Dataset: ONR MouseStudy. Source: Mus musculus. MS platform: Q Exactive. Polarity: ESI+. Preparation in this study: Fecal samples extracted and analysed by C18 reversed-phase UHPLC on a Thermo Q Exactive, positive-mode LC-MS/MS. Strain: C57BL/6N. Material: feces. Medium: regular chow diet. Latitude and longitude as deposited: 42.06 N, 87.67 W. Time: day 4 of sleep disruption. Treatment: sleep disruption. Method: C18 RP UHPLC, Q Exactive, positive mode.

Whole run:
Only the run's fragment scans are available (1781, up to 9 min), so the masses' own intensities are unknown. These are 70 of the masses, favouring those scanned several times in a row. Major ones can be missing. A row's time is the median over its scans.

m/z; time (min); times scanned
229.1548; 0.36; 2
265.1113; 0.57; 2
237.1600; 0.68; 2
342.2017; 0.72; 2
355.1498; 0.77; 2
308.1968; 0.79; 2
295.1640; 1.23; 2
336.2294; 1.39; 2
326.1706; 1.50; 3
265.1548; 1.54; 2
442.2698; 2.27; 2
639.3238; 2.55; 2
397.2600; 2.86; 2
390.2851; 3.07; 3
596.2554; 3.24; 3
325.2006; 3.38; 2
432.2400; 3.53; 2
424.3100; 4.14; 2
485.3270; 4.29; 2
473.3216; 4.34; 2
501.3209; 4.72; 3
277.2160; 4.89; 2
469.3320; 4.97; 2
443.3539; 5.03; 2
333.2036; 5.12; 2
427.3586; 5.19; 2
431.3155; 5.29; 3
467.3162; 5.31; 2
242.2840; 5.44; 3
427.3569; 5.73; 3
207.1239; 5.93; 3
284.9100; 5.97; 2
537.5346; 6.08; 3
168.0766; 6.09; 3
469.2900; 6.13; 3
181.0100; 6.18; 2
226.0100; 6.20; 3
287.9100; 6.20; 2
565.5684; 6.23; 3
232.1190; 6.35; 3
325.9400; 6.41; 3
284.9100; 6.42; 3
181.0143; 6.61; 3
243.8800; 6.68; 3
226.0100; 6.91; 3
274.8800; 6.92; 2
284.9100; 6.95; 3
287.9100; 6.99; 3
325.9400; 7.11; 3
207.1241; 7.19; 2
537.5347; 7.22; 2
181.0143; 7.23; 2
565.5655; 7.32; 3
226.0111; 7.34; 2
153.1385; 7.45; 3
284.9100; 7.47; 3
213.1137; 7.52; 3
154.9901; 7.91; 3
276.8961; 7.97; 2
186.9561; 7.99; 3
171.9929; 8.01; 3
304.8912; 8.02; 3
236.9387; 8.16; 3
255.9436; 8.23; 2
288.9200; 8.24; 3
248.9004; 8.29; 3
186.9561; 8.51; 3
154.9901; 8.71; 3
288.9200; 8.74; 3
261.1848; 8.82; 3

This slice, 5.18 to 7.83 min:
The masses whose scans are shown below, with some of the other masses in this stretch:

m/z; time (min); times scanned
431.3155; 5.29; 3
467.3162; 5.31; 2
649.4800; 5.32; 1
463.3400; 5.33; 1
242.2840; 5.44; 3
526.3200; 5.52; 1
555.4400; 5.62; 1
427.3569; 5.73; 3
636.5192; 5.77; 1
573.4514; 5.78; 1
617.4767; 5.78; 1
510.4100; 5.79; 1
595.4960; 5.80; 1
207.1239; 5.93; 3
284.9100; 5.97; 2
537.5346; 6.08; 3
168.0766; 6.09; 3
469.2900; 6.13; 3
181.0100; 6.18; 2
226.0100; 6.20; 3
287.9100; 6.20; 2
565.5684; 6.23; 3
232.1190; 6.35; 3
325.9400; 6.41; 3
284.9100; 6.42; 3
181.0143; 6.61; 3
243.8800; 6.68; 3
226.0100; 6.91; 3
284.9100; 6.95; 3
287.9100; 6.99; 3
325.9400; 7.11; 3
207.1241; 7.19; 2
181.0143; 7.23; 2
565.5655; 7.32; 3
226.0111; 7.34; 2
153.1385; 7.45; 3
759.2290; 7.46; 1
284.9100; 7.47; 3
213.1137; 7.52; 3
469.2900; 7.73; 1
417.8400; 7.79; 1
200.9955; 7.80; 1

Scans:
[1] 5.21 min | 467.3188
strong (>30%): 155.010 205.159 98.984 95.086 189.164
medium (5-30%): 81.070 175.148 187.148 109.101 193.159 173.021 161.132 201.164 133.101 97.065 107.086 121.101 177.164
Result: Tentative composition C30H43O4+. This scan alone may not settle the call.
Peaks: m/z 81.070 C6H9+ | m/z 95.086 C7H11+ | m/z 97.065 C6H9O+ | m/z 107.086 C8H11+ | m/z 109.101 C8H13+ | m/z 161.132 C12H17+ | m/z 175.148 C13H19+ | m/z 177.164 C13H21+ | m/z 187.148 C14H19+ | m/z 189.164 C14H21+ | m/z 193.159 C13H21O+ | m/z 201.164 C15H21+ | m/z 205.159 C14H21O+

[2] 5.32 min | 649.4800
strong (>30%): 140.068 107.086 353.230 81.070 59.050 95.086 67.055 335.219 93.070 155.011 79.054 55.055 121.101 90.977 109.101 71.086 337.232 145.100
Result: Tentative composition C37H65N2O7+.
Possible structures for C37H64N2O7 [M+H]+ (probability): CCCCCCCCCCC(=NO)C1CCC(C2CCC(C(O)CCCCCCCCCCC(CC3=CC(C)OC3=O)=NO)O2)O1 (0.32) | something else (0.68)
Peaks: m/z 55.055 C4H7+ | m/z 59.050 C3H7O+ | m/z 67.055 C5H7+ | m/z 71.086 C5H11+ | m/z 79.054 C6H7+ | m/z 81.070 C6H9+ | m/z 93.070 C7H9+ | m/z 95.086 C7H11+ | m/z 107.086 C8H11+ | m/z 109.101 C8H13+ | m/z 145.100 C11H13+ | m/z 335.219 C15H31N2O6+ | m/z 337.232 C15H33N2O6+ | m/z 353.230 C15H33N2O7+

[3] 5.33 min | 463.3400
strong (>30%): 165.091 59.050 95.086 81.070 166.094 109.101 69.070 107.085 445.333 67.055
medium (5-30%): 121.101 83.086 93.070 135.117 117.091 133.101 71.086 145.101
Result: Tentative composition C28H47O5+. This scan alone may not settle the call.
Peaks: m/z 59.050 C3H7O+ | m/z 67.055 C5H7+ | m/z 69.070 C5H9+ | m/z 71.086 C5H11+ | m/z 81.070 C6H9+ | m/z 83.086 C6H11+ | m/z 93.070 C7H9+ | m/z 95.086 C7H11+ | m/z 107.085 C8H11+ | m/z 109.101 C8H13+ | m/z 117.091 C6H13O2+ | m/z 135.117 C10H15+ | m/z 145.101 C11H13+ | m/z 165.091 C10H13O2+ | m/z 445.333 C28H45O4+ (H2O lost)

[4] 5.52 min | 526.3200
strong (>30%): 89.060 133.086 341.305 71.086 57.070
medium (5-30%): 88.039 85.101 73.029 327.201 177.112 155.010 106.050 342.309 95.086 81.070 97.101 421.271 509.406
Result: Small ions: 106.050 C3H8NO3+, 97.101 C7H13+, 95.086 C7H11+, 89.060 C4H9O2+, 88.039 C3H6NO2+, 85.101 C6H13+, 81.070 C6H9+, 73.029 C3H5O2+, 71.086 C5H11+, 57.070 C4H9+. Possible markers: 89.060 (polyethylene glycol unit). Candidate ion formulas, none certain: C28H48NO6S+ 0.45. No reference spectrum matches.

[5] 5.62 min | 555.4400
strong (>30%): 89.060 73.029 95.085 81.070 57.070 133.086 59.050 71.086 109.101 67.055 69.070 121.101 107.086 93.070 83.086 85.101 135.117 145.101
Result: Small ions: 145.101 C11H13+, 135.117 C10H15+, 109.101 C8H13+, 107.086 C8H11+, 95.085 C7H11+, 93.070 C7H9+, 89.060 C4H9O2+, 85.101 C6H13+, 83.086 C6H11+, 81.070 C6H9+, 73.029 C3H5O2+, 71.086 C5H11+, 69.070 C5H9+, 67.055 C5H7+, 59.050 C3H7O+, 57.070 C4H9+. Possible markers: 89.060 (polyethylene glycol unit). No formula scored well. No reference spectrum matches.

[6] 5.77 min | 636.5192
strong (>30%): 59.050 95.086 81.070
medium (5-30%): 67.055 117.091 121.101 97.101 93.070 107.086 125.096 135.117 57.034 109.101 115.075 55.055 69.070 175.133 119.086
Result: Tentative composition C38H70NO6+.
Peaks: m/z 55.055 C4H7+ | m/z 57.034 C3H5O+ | m/z 59.050 C3H7O+ | m/z 67.055 C5H7+ | m/z 69.070 C5H9+ | m/z 81.070 C6H9+ | m/z 93.070 C7H9+ | m/z 95.086 C7H11+ | m/z 97.101 C7H13+ | m/z 107.086 C8H11+ | m/z 109.101 C8H13+ | m/z 115.075 C6H11O2+ | m/z 117.091 C6H13O2+ | m/z 119.086 C9H11+ | m/z 125.096 C8H13O+ | m/z 135.117 C10H15+ | m/z 175.133 C9H19O3+

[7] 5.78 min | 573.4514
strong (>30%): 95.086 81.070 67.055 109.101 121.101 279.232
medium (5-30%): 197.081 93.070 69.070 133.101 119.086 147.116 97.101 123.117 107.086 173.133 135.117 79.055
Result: Tentative composition C34H62NaO5+. The call may need more than this one scan.
Peaks: m/z 67.055 C5H7+ | m/z 69.070 C5H9+ | m/z 79.055 C6H7+ | m/z 81.070 C6H9+ | m/z 93.070 C7H9+ | m/z 95.086 C7H11+ | m/z 97.101 C7H13+ | m/z 107.086 C8H11+ | m/z 109.101 C8H13+ | m/z 119.086 C9H11+ | m/z 123.117 C9H15+ | m/z 135.117 C10H15+ | m/z 147.116 C11H15+ | m/z 173.133 C13H17+ | m/z 197.081 C10H13O4+ | m/z 279.232 C18H31O2+

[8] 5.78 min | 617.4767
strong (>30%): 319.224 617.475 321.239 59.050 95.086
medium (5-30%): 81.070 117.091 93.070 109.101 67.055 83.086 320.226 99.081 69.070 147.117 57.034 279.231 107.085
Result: Tentative composition C36H66NaO6+.
Peaks: m/z 57.034 C3H5O+ | m/z 59.050 C3H7O+ | m/z 67.055 C5H7+ | m/z 69.070 C5H9+ | m/z 81.070 C6H9+ | m/z 83.086 C6H11+ | m/z 93.070 C7H9+ | m/z 95.086 C7H11+ | m/z 99.081 C6H11O+ | m/z 107.085 C8H11+ | m/z 109.101 C8H13+ | m/z 117.091 C6H13O2+ | m/z 147.117 C11H15+ | m/z 319.224 C18H32NaO3+ | m/z 321.239 C18H34NaO3+ | m/z 617.475 C36H66NaO6+ precursor

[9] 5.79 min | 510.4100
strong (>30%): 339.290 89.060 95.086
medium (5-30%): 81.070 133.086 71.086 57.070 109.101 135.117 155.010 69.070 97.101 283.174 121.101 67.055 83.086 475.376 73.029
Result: Mass differences fit H2O + NH3 to 475.376. Small ions: 135.117 C10H15+, 109.101 C8H13+, 97.101 C7H13+, 95.086 C7H11+, 89.060 C4H9O2+, 83.086 C6H11+, 81.070 C6H9+, 73.029 C3H5O2+, 71.086 C5H11+, 69.070 C5H9+, 67.055 C5H7+, 57.070 C4H9+. Possible markers: 89.060 (polyethylene glycol unit). No formula scored well. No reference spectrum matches.

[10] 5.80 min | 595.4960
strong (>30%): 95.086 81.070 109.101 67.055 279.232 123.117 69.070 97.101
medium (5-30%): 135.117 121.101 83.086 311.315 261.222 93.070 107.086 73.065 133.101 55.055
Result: Tentative composition C36H67O6+. This ion alone may not settle the call.
Peaks: m/z 55.055 C4H7+ | m/z 67.055 C5H7+ | m/z 69.070 C5H9+ | m/z 73.065 C4H9O+ | m/z 81.070 C6H9+ | m/z 83.086 C6H11+ | m/z 93.070 C7H9+ | m/z 95.086 C7H11+ | m/z 97.101 C7H13+ | m/z 107.086 C8H11+ | m/z 109.101 C8H13+ | m/z 123.117 C9H15+ | m/z 135.117 C10H15+ | m/z 261.222 C18H29O+ | m/z 279.232 C18H31O2+

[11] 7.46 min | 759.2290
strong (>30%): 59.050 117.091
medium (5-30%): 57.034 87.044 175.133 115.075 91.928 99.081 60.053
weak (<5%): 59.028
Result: Small ions: 87.044 C4H7O2+, 59.050 C3H7O+, 57.034 C3H5O+. Candidate ion formulas, none certain: C40H39O15+ 0.20; C33H43O20+ 0.14. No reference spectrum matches.

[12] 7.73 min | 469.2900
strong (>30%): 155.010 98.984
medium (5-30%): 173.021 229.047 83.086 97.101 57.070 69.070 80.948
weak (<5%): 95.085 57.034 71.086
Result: Small ions: 97.101 C7H13+, 83.086 C6H11+, 69.070 C5H9+, 57.070 C4H9+. Candidate ion formulas, none certain: C22H46O8P+ 0.13. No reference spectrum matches.

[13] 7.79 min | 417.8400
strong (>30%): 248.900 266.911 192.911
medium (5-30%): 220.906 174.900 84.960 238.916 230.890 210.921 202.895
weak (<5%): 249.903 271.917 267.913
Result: Likely inorganic or metal-containing ion.

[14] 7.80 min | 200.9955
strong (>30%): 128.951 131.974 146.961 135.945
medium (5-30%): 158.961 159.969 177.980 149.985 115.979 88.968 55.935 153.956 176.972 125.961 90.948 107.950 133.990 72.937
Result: Likely inorganic or metal-containing ion.

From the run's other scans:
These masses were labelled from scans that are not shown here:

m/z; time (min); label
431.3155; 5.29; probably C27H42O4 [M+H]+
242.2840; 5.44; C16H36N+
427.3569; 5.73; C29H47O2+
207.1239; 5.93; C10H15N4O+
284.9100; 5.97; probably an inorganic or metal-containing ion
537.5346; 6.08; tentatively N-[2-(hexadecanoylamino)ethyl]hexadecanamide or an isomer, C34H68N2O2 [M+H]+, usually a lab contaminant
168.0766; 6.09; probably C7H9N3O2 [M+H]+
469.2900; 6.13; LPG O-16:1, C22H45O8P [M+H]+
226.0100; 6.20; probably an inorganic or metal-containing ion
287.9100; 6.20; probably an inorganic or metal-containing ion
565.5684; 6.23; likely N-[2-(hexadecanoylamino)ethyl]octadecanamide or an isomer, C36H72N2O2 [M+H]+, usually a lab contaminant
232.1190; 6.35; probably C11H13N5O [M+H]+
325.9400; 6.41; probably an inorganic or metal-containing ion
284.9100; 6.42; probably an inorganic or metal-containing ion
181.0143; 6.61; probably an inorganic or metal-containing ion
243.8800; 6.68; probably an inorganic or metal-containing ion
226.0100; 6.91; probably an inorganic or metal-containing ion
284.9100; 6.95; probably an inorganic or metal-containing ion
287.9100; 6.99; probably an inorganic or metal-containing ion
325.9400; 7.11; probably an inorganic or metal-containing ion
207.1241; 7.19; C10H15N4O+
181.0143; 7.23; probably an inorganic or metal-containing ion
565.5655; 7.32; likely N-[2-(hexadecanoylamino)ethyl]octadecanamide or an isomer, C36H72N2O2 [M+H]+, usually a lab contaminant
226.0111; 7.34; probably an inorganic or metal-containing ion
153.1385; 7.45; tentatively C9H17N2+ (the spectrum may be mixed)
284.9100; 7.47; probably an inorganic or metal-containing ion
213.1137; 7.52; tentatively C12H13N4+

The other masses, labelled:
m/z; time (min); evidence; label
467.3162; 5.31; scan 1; tentatively C30H43O4+
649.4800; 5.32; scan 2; tentatively C37H65N2O7+
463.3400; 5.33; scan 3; tentatively C28H47O5+
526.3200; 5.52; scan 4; not assigned
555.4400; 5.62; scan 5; not assigned
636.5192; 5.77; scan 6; tentatively C38H70NO6+
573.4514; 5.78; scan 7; tentatively C34H62NaO5+
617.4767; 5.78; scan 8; tentatively C36H66NaO6+
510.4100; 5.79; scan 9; not assigned
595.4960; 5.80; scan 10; tentatively C36H67O6+
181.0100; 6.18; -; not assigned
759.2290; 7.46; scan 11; not assigned
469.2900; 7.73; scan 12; not assigned
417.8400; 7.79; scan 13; probably an inorganic or metal-containing ion
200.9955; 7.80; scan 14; probably an inorganic or metal-containing ion